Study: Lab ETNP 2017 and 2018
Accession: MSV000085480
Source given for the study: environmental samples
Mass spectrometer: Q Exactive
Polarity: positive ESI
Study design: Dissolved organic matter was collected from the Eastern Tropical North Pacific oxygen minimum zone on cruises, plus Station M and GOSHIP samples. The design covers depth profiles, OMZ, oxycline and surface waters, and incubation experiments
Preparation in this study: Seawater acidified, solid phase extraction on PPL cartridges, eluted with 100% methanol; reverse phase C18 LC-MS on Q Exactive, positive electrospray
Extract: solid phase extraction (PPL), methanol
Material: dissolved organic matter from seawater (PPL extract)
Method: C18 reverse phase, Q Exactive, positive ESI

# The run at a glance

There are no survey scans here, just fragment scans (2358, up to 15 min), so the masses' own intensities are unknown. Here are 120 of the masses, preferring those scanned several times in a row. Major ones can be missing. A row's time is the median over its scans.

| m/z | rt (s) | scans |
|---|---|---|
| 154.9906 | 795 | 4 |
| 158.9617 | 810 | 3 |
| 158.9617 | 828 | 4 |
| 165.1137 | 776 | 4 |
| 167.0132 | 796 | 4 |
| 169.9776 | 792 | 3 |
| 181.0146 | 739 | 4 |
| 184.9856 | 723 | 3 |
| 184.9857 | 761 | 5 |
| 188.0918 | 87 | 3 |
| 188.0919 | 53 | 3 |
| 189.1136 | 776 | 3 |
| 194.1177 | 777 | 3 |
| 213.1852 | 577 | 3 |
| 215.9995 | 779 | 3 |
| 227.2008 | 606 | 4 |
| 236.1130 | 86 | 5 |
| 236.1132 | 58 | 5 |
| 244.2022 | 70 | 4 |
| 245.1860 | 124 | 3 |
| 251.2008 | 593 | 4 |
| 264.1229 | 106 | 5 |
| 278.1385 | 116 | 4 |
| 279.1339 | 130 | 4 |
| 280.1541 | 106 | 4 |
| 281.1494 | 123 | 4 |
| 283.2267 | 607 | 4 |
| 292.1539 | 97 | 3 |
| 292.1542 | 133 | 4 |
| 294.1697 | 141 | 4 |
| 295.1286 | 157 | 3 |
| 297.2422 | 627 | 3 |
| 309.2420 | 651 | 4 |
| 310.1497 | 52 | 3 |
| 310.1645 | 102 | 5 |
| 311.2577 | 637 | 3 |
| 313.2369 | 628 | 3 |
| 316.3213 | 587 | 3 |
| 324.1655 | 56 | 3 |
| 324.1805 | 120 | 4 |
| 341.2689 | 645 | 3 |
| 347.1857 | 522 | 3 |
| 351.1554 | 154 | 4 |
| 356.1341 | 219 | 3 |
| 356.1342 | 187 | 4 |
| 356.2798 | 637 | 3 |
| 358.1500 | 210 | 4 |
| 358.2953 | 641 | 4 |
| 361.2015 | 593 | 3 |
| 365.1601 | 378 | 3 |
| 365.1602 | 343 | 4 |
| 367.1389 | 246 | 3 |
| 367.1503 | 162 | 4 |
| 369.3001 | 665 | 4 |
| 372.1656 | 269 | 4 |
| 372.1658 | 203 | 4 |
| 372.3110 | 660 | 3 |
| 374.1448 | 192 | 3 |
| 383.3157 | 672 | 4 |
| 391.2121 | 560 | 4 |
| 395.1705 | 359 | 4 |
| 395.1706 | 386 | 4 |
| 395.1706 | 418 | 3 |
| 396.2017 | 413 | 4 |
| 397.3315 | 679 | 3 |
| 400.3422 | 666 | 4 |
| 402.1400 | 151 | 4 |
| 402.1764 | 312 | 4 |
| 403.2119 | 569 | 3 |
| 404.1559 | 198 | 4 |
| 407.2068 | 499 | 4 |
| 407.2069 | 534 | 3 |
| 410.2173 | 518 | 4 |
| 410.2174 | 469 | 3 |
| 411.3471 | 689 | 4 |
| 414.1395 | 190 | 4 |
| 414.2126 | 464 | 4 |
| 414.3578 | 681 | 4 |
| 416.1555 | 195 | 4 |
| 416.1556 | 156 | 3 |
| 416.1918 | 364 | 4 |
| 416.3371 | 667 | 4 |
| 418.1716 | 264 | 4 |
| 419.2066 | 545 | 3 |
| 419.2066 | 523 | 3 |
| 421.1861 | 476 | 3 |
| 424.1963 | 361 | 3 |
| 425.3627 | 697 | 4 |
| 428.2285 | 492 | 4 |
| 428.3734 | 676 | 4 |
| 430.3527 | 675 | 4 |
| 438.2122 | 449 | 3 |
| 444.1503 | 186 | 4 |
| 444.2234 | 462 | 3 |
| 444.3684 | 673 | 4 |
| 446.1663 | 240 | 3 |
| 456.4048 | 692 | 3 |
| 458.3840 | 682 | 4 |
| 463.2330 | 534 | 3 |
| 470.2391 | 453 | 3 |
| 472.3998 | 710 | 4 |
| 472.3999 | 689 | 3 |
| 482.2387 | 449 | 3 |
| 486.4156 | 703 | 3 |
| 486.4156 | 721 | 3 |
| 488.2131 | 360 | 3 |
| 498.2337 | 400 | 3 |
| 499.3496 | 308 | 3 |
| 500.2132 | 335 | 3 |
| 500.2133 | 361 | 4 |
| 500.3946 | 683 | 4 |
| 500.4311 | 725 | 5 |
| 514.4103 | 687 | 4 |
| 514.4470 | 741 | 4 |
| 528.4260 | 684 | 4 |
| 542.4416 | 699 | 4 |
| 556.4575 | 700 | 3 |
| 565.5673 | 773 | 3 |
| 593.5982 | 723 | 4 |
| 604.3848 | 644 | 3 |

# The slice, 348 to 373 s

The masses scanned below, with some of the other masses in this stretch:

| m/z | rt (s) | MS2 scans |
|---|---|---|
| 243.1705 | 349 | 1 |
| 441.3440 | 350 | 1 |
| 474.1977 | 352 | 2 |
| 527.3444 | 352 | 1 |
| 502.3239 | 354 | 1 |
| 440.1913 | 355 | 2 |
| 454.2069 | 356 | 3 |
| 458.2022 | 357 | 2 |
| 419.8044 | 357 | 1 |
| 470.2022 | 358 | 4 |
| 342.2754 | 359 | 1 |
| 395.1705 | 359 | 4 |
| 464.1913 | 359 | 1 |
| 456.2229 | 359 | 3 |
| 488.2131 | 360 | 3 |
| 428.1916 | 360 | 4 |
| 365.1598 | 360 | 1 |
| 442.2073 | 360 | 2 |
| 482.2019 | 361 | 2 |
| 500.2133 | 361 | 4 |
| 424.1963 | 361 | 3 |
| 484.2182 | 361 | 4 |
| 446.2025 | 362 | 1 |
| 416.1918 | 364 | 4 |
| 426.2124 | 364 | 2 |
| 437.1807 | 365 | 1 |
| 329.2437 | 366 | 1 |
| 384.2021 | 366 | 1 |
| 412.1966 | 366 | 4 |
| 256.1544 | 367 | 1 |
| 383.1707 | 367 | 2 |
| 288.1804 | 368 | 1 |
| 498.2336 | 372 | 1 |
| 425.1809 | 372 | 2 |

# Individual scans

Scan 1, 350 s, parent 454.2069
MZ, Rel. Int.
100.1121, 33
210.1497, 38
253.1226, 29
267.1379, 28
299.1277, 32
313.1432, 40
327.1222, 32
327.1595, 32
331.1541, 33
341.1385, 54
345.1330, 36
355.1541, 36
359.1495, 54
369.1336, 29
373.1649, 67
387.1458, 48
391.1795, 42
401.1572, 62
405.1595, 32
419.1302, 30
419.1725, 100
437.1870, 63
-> Composition C22H32NO9+; not identified further. Class: Prenol lipids.
Peaks: 419.1725 = C22H27O8+ (loss of H2O + NH3); 387.1458 = C21H23O7+; 373.1649 = C21H25O6+; 369.1336 = C21H21O6+; 359.1495 = C20H23O6+; 355.1541 = C21H23O5+; 345.1330 = C19H21O6+; 341.1385 = C20H21O5+; 331.1541 = C19H23O5+ (loss of C3H9NO4); 327.1595 = C20H23O4+; 327.1222 = C19H19O5+; 313.1432 = C19H21O4+; 210.1497 = C12H20NO2+

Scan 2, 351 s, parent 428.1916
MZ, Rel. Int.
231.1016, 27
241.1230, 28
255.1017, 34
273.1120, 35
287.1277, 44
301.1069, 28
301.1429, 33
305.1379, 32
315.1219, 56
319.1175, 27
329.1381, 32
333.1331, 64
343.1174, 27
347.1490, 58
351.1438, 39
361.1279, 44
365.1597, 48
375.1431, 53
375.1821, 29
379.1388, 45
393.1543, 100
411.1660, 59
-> C20H30NO9+; most likely C20H26O9 as [M+NH4]+. No structure assigned.
Peaks: 411.1660 = C20H27O9+ (loss of NH3); 393.1543 = C20H25O8+ (loss of H2O + NH3); 379.1388 = C19H23O8+; 375.1431 = C20H23O7+ (loss of 2 H2O + NH3); 365.1597 = C19H25O7+ (loss of CH5NO2); 361.1279 = C19H21O7+; 351.1438 = C18H23O7+ (loss of C2H7NO2); 347.1490 = C19H23O6+; 343.1174 = C19H19O6+; 333.1331 = C18H21O6+; 329.1381 = C19H21O5+; 319.1175 = C17H19O6+; 315.1219 = C18H19O5+; 305.1379 = C17H21O5+ (loss of C3H9NO4); 301.1429 = C18H21O4+; 301.1069 = C17H17O5+; 287.1277 = C17H19O4+; 231.1016 = C14H15O3+ (loss of C6H15NO6)

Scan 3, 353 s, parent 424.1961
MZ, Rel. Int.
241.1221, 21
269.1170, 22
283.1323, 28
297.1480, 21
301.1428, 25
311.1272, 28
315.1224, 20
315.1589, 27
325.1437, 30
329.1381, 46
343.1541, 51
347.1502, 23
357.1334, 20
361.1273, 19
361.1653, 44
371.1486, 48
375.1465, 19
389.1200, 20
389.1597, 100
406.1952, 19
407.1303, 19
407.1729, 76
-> C21H30NO8+; most likely C21H26O8 as [M+NH4]+. No structure assigned.
Peaks: 389.1597 = C21H25O7+ (loss of H2O + NH3); 371.1486 = C21H23O6+ (loss of 2 H2O + NH3); 361.1653 = C20H25O6+ (loss of CH5NO2); 361.1273 = C19H21O7+; 357.1334 = C20H21O6+; 347.1502 = C19H23O6+ (loss of C2H7NO2); 343.1541 = C20H23O5+; 329.1381 = C19H21O5+; 325.1437 = C20H21O4+; 315.1589 = C19H23O4+ (loss of C2H7NO4); 315.1224 = C18H19O5+; 311.1272 = C19H19O4+; 301.1428 = C18H21O4+ (loss of C3H9NO4); 297.1480 = C19H21O3+; 283.1323 = C18H19O3+; 241.1221 = C16H17O2+ (loss of C5H13NO6)

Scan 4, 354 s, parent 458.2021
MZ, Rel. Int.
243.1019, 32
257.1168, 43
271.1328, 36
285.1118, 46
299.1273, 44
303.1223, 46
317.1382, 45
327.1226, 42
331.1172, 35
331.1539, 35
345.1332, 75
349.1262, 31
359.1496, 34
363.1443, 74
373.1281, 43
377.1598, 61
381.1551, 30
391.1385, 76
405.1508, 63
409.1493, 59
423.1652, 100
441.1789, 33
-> C21H32NO10+; most likely C21H28O10 as [M+NH4]+. No structure assigned.
Peaks: 423.1652 = C21H27O9+ (loss of H2O + NH3); 409.1493 = C20H25O9+; 391.1385 = C20H23O8+; 381.1551 = C19H25O8+ (loss of C2H7NO2); 377.1598 = C20H25O7+; 373.1281 = C20H21O7+; 363.1443 = C19H23O7+; 359.1496 = C20H23O6+; 345.1332 = C19H21O6+; 331.1539 = C19H23O5+; 331.1172 = C18H19O6+; 327.1226 = C19H19O5+; 317.1382 = C18H21O5+; 299.1273 = C18H19O4+; 243.1019 = C15H15O3+

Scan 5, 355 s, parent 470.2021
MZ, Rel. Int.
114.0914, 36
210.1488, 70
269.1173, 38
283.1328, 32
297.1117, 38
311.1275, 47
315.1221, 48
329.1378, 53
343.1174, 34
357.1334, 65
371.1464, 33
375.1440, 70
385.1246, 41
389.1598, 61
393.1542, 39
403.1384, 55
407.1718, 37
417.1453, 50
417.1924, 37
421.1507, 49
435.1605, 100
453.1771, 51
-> Composition C22H32NO10+; not identified further.
Peaks: 453.1771 = C22H29O10+ (loss of NH3); 421.1507 = C21H25O9+; 407.1718 = C21H27O8+ (loss of CH5NO2); 403.1384 = C21H23O8+; 393.1542 = C20H25O8+ (loss of C2H7NO2); 389.1598 = C21H25O7+; 375.1440 = C20H23O7+; 357.1334 = C20H21O6+; 343.1174 = C19H19O6+; 329.1378 = C19H21O5+; 311.1275 = C19H19O4+; 210.1488 = C12H20NO2+

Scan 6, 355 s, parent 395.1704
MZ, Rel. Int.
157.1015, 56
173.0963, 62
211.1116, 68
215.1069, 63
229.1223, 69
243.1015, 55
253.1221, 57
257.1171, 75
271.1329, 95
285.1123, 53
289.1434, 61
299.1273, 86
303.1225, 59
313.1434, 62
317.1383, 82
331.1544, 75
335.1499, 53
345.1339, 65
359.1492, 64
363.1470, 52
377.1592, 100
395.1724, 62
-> Composition C20H27O8+; not identified further.
Peaks: 395.1724 = precursor; 377.1592 = C20H25O7+ (loss of H2O); 359.1492 = C20H23O6+ (loss of 2 H2O); 345.1339 = C19H21O6+; 335.1499 = C18H23O6+ (loss of C2H4O2); 331.1544 = C19H23O5+ (loss of CH2O2 + H2O); 317.1383 = C18H21O5+ (loss of C2H6O3); 313.1434 = C19H21O4+; 303.1225 = C17H19O5+ (loss of C3H8O3); 299.1273 = C18H19O4+; 289.1434 = C17H21O4+ (loss of C3H6O4); 285.1123 = C17H17O4+; 271.1329 = C17H19O3+ (loss of C3H8O5); 257.1171 = C16H17O3+ (loss of C4H10O5); 253.1221 = C17H17O2+; 243.1015 = C15H15O3+ (loss of C5H12O5); 229.1223 = C15H17O2+ (loss of C5H10O6); 215.1069 = C14H15O2+ (loss of C6H12O6); 211.1116 = C15H15O+ (loss of C5H12O7); 173.0963 = C12H13O+; 157.1015 = C12H13+

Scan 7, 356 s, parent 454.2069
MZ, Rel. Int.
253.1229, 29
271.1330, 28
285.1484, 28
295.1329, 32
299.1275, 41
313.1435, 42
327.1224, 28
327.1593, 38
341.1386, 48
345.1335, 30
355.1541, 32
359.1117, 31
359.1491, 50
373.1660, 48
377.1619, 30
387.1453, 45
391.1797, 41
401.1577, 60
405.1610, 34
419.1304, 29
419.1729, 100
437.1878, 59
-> C22H32NO9+; most likely C22H28O9 as [M+NH4]+. No structure assigned.
Peaks: 401.1577 = C22H25O7+ (loss of 2 H2O + NH3); 387.1453 = C21H23O7+; 373.1660 = C21H25O6+; 359.1491 = C20H23O6+; 359.1117 = C19H19O7+; 355.1541 = C21H23O5+; 345.1335 = C19H21O6+; 341.1386 = C20H21O5+; 327.1593 = C20H23O4+; 327.1224 = C19H19O5+; 313.1435 = C19H21O4+; 295.1329 = C19H19O3+; 285.1484 = C18H21O3+ (loss of C4H11NO6); 271.1330 = C17H19O3+ (loss of C5H13NO6)

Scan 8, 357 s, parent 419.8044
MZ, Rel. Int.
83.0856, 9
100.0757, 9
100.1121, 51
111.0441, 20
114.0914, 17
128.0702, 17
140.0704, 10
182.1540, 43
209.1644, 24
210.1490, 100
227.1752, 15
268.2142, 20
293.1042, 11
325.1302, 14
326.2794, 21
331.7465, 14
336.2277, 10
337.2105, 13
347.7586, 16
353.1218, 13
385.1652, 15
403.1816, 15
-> Small ions: 100.1121 C6H14N+, 83.0856 C6H11+.

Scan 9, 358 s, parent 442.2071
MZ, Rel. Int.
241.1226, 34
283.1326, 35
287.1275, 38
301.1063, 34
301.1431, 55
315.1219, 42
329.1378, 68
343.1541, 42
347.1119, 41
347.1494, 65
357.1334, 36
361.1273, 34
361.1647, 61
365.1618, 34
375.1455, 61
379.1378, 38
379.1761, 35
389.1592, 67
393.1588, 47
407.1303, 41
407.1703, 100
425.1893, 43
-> C21H32NO9+; most likely C21H28O9 as [M+NH4]+. No structure assigned.
Peaks: 407.1703 = C21H27O8+ (loss of H2O + NH3); 389.1592 = C21H25O7+ (loss of 2 H2O + NH3); 379.1761 = C20H27O7+ (loss of CH5NO2); 379.1378 = C19H23O8+; 375.1455 = C20H23O7+; 361.1647 = C20H25O6+; 361.1273 = C19H21O7+; 357.1334 = C20H21O6+; 347.1494 = C19H23O6+; 347.1119 = C18H19O7+; 343.1541 = C20H23O5+; 329.1378 = C19H21O5+; 315.1219 = C18H19O5+; 301.1431 = C18H21O4+; 283.1326 = C18H19O3+; 241.1226 = C16H17O2+

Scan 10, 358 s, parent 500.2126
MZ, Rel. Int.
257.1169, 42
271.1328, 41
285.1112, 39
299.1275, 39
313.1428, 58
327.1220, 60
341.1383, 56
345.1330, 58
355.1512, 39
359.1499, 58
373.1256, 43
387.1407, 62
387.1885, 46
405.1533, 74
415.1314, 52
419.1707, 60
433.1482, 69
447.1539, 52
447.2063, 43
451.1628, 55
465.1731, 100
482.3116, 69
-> Composition C23H34NO11+; not identified further.
Peaks: 465.1731 = C23H29O10+ (loss of H2O + NH3); 433.1482 = C22H25O9+; 419.1707 = C22H27O8+; 405.1533 = C21H25O8+; 387.1885 = C18H29NO8+•; 359.1499 = C20H23O6+; 341.1383 = C20H21O5+; 271.1328 = C17H19O3+; 257.1169 = C16H17O3+

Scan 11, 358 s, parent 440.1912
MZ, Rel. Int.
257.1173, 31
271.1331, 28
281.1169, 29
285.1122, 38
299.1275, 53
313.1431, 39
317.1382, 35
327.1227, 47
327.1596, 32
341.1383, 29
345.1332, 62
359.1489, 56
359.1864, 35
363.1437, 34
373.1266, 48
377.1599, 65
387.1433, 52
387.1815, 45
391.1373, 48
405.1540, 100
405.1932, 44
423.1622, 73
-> C21H30NO9+; most likely C21H26O9 as [M+NH4]+. No structure assigned.
Peaks: 405.1540 = C21H25O8+ (loss of H2O + NH3); 391.1373 = C20H23O8+; 387.1433 = C21H23O7+ (loss of 2 H2O + NH3); 377.1599 = C20H25O7+ (loss of CH5NO2); 373.1266 = C20H21O7+; 363.1437 = C19H23O7+ (loss of C2H7NO2); 359.1489 = C20H23O6+; 345.1332 = C19H21O6+; 341.1383 = C20H21O5+; 327.1596 = C20H23O4+; 327.1227 = C19H19O5+; 317.1382 = C18H21O5+ (loss of C3H9NO4); 313.1431 = C19H21O4+; 299.1275 = C18H19O4+; 281.1169 = C18H17O3+; 271.1331 = C17H19O3+ (loss of C4H11NO6); 257.1173 = C16H17O3+ (loss of C5H13NO6)

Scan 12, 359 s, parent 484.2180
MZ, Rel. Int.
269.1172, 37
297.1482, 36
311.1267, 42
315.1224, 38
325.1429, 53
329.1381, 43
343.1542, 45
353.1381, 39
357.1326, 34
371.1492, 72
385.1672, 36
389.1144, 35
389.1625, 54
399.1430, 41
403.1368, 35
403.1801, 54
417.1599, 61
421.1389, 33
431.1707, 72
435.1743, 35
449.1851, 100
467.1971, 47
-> Composition C23H34NO10+; not identified further.
Peaks: 431.1707 = C23H27O8+ (loss of 2 H2O + NH3); 403.1368 = C21H23O8+; 399.1430 = C22H23O7+; 371.1492 = C21H23O6+; 357.1326 = C20H21O6+; 353.1381 = C21H21O5+; 343.1542 = C20H23O5+; 325.1429 = C20H21O4+

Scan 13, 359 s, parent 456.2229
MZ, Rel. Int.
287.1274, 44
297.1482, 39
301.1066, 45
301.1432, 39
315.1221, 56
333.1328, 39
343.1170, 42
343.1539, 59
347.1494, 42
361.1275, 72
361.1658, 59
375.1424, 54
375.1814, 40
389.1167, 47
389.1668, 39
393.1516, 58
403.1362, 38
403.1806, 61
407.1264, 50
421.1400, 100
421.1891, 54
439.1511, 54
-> Tentative composition C22H34NO9+. A better scan would help confirm this.

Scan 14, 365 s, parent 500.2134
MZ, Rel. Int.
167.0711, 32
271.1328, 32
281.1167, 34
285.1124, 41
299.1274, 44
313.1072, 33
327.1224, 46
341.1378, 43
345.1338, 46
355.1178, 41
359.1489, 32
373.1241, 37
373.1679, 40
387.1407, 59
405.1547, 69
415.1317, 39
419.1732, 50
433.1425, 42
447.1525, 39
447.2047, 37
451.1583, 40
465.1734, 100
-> C23H34NO11+; most likely C23H30O11 as [M+NH4]+. No structure assigned.

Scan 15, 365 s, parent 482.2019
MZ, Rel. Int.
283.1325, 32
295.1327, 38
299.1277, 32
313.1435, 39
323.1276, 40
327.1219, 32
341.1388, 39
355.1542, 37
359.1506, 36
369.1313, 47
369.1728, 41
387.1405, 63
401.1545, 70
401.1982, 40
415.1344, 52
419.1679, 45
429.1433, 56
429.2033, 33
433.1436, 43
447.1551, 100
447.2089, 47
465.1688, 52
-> C23H32NO10+; most likely C23H28O10 as [M+NH4]+. No structure assigned.
Peaks: 419.1679 = C22H27O8+ (loss of CH5NO2); 369.1313 = C21H21O6+; 359.1506 = C20H23O6+ (loss of C3H9NO4); 355.1542 = C21H23O5+; 341.1388 = C20H21O5+; 323.1276 = C20H19O4+; 313.1435 = C19H21O4+ (loss of C4H11NO6); 299.1277 = C18H19O4+ (loss of C5H13NO6); 283.1325 = C18H19O3+ (loss of C5H13NO7)

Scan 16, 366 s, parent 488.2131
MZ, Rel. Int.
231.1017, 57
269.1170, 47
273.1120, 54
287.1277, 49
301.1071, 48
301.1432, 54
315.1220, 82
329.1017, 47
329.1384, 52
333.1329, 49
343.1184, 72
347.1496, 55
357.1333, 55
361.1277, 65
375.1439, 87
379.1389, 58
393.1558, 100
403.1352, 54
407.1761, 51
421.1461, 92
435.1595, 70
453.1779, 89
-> C22H34NO11+; most likely C22H30O11 as [M+NH4]+. No structure assigned.
Peaks: 453.1779 = C22H29O10+ (loss of H2O + NH3); 393.1558 = C20H25O8+; 379.1389 = C19H23O8+; 375.1439 = C20H23O7+; 361.1277 = C19H21O7+; 357.1333 = C20H21O6+; 347.1496 = C19H23O6+; 343.1184 = C19H19O6+; 329.1384 = C19H21O5+; 231.1017 = C14H15O3+

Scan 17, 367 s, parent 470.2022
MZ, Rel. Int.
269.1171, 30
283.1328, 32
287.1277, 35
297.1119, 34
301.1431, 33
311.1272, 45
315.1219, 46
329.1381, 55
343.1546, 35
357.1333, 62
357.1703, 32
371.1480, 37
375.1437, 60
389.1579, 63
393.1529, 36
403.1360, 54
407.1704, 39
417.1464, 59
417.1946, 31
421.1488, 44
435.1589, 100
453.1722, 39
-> C22H32NO10+; most likely C22H28O10 as [M+NH4]+. No structure assigned.
Peaks: 421.1488 = C21H25O9+; 407.1704 = C21H27O8+ (loss of CH5NO2); 393.1529 = C20H25O8+ (loss of C2H7NO2); 389.1579 = C21H25O7+; 375.1437 = C20H23O7+; 371.1480 = C21H23O6+; 357.1703 = C21H25O5+; 357.1333 = C20H21O6+; 343.1546 = C20H23O5+; 329.1381 = C19H21O5+; 311.1272 = C19H19O4+; 301.1431 = C18H21O4+ (loss of C4H11NO6); 287.1277 = C17H19O4+ (loss of C5H13NO6)

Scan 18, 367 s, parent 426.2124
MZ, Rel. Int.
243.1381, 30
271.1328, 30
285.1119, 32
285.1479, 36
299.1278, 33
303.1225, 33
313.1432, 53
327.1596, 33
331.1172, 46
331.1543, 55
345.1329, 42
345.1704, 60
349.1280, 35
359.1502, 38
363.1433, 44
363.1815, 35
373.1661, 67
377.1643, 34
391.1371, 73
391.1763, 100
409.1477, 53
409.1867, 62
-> C21H32NO8+; most likely C21H28O8 as [M+NH4]+. No structure assigned.
Peaks: 409.1867 = C21H29O8+ (loss of NH3); 391.1763 = C21H27O7+ (loss of H2O + NH3); 373.1661 = C21H25O6+ (loss of 2 H2O + NH3); 363.1815 = C20H27O6+ (loss of CH5NO2); 363.1433 = C19H23O7+; 359.1502 = C20H23O6+; 349.1280 = C18H21O7+; 345.1704 = C20H25O5+; 345.1329 = C19H21O6+; 331.1543 = C19H23O5+; 331.1172 = C18H19O6+; 327.1596 = C20H23O4+; 313.1432 = C19H21O4+; 299.1278 = C18H19O4+; 285.1479 = C18H21O3+; 243.1381 = C16H19O2+ (loss of C5H13NO6)

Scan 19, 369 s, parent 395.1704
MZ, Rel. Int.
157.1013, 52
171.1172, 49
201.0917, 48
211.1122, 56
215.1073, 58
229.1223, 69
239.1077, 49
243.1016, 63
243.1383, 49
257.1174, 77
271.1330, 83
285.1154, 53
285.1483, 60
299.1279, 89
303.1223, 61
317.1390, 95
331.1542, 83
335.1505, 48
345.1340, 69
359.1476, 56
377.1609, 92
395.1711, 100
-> C20H27O8+; most likely C20H26O8 as [M+H]+. No structure assigned.
Peaks: 395.1711 = precursor; 377.1609 = C20H25O7+ (loss of H2O); 359.1476 = C20H23O6+ (loss of 2 H2O); 345.1340 = C19H21O6+; 335.1505 = C18H23O6+ (loss of C2H4O2); 331.1542 = C19H23O5+ (loss of CH2O2 + H2O); 317.1390 = C18H21O5+ (loss of C2H6O3); 303.1223 = C17H19O5+ (loss of C3H8O3); 299.1279 = C18H19O4+; 285.1483 = C18H21O3+ (loss of C2H6O5); 271.1330 = C17H19O3+ (loss of C3H8O5); 257.1174 = C16H17O3+ (loss of C4H10O5); 243.1383 = C16H19O2+ (loss of C4H8O6); 243.1016 = C15H15O3+ (loss of C5H12O5); 229.1223 = C15H17O2+ (loss of C5H10O6); 215.1073 = C14H15O2+ (loss of C6H12O6); 211.1122 = C15H15O+ (loss of C5H12O7); 201.0917 = C13H13O2+ (loss of C7H14O6); 171.1172 = C13H15+; 157.1013 = C12H13+

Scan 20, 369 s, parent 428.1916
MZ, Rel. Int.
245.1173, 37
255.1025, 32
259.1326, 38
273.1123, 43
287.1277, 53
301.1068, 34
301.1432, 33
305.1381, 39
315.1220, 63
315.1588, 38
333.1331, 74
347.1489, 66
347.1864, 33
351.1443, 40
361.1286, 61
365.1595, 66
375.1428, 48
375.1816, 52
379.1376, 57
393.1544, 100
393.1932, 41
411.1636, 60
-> C20H30NO9+; most likely C20H26O9 as [M+NH4]+. No structure assigned.
Peaks: 411.1636 = C20H27O9+ (loss of NH3); 393.1544 = C20H25O8+ (loss of H2O + NH3); 379.1376 = C19H23O8+; 375.1428 = C20H23O7+ (loss of 2 H2O + NH3); 365.1595 = C19H25O7+ (loss of CH5NO2); 361.1286 = C19H21O7+; 351.1443 = C18H23O7+ (loss of C2H7NO2); 347.1489 = C19H23O6+; 333.1331 = C18H21O6+; 315.1588 = C19H23O4+; 315.1220 = C18H19O5+; 305.1381 = C17H21O5+ (loss of C3H9NO4); 301.1432 = C18H21O4+; 301.1068 = C17H17O5+; 287.1277 = C17H19O4+; 259.1326 = C16H19O3+ (loss of C4H11NO6); 245.1173 = C15H17O3+ (loss of C5H13NO6)

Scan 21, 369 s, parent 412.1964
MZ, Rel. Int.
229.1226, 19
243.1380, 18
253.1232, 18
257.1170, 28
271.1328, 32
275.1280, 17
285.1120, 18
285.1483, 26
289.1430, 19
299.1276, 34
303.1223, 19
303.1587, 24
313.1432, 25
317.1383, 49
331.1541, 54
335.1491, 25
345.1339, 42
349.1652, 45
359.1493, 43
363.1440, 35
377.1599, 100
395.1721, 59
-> C20H30NO8+; most likely C20H26O8 as [M+NH4]+. No structure assigned.
Peaks: 395.1721 = C20H27O8+ (loss of NH3); 377.1599 = C20H25O7+ (loss of H2O + NH3); 363.1440 = C19H23O7+; 359.1493 = C20H23O6+ (loss of 2 H2O + NH3); 349.1652 = C19H25O6+ (loss of CH5NO2); 345.1339 = C19H21O6+; 335.1491 = C18H23O6+ (loss of C2H7NO2); 331.1541 = C19H23O5+; 317.1383 = C18H21O5+; 313.1432 = C19H21O4+; 303.1587 = C18H23O4+ (loss of C2H7NO4); 303.1223 = C17H19O5+; 299.1276 = C18H19O4+; 289.1430 = C17H21O4+ (loss of C3H9NO4); 285.1483 = C18H21O3+; 285.1120 = C17H17O4+; 275.1280 = C16H19O4+ (loss of C4H11NO4); 271.1328 = C17H19O3+; 253.1232 = C17H17O2+; 243.1380 = C16H19O2+ (loss of C4H11NO6); 229.1226 = C15H17O2+ (loss of C5H13NO6)

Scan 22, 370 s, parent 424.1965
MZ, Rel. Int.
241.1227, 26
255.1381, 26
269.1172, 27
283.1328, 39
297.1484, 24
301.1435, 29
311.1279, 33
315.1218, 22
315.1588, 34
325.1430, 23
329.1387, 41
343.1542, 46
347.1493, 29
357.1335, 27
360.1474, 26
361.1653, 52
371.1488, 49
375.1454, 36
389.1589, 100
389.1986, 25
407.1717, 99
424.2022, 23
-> C21H30NO8+; most likely C21H26O8 as [M+NH4]+. No structure assigned.
Peaks: 407.1717 = C21H27O8+ (loss of NH3); 389.1589 = C21H25O7+ (loss of H2O + NH3); 375.1454 = C20H23O7+; 371.1488 = C21H23O6+ (loss of 2 H2O + NH3); 361.1653 = C20H25O6+ (loss of CH5NO2); 357.1335 = C20H21O6+; 347.1493 = C19H23O6+ (loss of C2H7NO2); 343.1542 = C20H23O5+; 329.1387 = C19H21O5+; 325.1430 = C20H21O4+; 315.1588 = C19H23O4+ (loss of C2H7NO4); 315.1218 = C18H19O5+; 311.1279 = C19H19O4+; 301.1435 = C18H21O4+ (loss of C3H9NO4); 297.1484 = C19H21O3+; 283.1328 = C18H19O3+; 255.1381 = C17H19O2+ (loss of C4H11NO6); 241.1227 = C16H17O2+ (loss of C5H13NO6)

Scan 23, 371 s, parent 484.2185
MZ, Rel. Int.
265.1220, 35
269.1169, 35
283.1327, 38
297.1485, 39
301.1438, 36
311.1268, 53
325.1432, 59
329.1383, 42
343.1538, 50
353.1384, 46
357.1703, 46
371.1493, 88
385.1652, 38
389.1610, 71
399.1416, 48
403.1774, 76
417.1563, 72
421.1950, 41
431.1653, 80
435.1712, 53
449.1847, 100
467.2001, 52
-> Composition C23H34NO10+; not identified further.
Peaks: 421.1950 = C18H31NO10+•; 417.1563 = C22H25O8+; 403.1774 = C22H27O7+; 389.1610 = C21H25O7+; 385.1652 = C22H25O6+; 371.1493 = C21H23O6+; 357.1703 = C21H25O5+; 353.1384 = C21H21O5+; 343.1538 = C20H23O5+; 325.1432 = C20H21O4+; 301.1438 = C18H21O4+ (loss of C5H13NO6); 265.1220 = C18H17O2+

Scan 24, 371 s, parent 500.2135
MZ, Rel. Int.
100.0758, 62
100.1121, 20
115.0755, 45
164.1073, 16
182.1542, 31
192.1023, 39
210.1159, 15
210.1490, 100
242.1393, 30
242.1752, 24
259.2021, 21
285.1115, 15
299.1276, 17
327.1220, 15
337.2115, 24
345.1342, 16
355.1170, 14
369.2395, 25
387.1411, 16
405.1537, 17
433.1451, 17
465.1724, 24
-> Composition C23H34NO11+; not identified further.
Peaks: 405.1537 = C21H25O8+; 355.1170 = C20H19O6+; 242.1752 = C13H24NO3+; 242.1393 = C12H20NO4+; 210.1490 = C12H20NO2+; 192.1023 = C11H14NO2+; 182.1542 = C11H20NO+; 164.1073 = C10H14NO+; 115.0755 = C6H11O2+

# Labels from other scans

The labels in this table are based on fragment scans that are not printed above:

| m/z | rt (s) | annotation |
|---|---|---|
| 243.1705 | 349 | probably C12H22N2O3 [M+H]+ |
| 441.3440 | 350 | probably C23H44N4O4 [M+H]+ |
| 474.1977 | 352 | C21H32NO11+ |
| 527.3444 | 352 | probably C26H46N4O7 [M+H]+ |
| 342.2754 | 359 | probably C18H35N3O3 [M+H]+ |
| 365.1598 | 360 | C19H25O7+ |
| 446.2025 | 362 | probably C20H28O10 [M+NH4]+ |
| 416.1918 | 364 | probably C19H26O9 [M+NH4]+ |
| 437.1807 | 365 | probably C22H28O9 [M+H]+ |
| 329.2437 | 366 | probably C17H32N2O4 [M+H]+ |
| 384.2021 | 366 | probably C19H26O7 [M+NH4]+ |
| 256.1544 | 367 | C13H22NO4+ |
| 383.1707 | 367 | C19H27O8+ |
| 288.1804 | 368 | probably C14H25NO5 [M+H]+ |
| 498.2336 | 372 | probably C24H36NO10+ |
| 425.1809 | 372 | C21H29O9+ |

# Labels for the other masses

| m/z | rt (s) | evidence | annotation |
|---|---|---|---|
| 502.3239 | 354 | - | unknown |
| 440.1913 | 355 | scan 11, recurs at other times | probably C21H26O9 [M+NH4]+ (perhaps background, or a peak's tail) |
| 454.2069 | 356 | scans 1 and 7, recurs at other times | probably C22H28O9 [M+NH4]+ (perhaps background, or a peak's tail) |
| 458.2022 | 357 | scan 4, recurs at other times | probably C21H28O10 [M+NH4]+ (perhaps background, or a peak's tail) |
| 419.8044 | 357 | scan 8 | unknown |
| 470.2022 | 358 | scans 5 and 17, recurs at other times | probably C22H28O10 [M+NH4]+ (perhaps background, or a peak's tail) |
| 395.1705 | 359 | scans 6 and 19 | probably C20H26O8 [M+H]+ |
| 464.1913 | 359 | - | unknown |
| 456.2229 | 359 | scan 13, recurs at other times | tentatively C22H34NO9+ (perhaps background, or a peak's tail) |
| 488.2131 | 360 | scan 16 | probably C22H30O11 [M+NH4]+ |
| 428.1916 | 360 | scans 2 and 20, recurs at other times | probably C20H26O9 [M+NH4]+ (perhaps background, or a peak's tail) |
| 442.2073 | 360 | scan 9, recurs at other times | probably C21H28O9 [M+NH4]+ (perhaps background, or a peak's tail) |
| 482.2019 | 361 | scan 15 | probably C23H28O10 [M+NH4]+ |
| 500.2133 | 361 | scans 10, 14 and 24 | probably C23H30O11 [M+NH4]+ |
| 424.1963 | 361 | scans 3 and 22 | probably C21H26O8 [M+NH4]+ |
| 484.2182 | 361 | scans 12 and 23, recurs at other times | C23H34NO10+ (perhaps background, or a peak's tail) |
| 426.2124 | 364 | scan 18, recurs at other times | probably C21H28O8 [M+NH4]+ (perhaps background, or a peak's tail) |
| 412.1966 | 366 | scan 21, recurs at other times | probably C20H26O8 [M+NH4]+ (perhaps background, or a peak's tail) |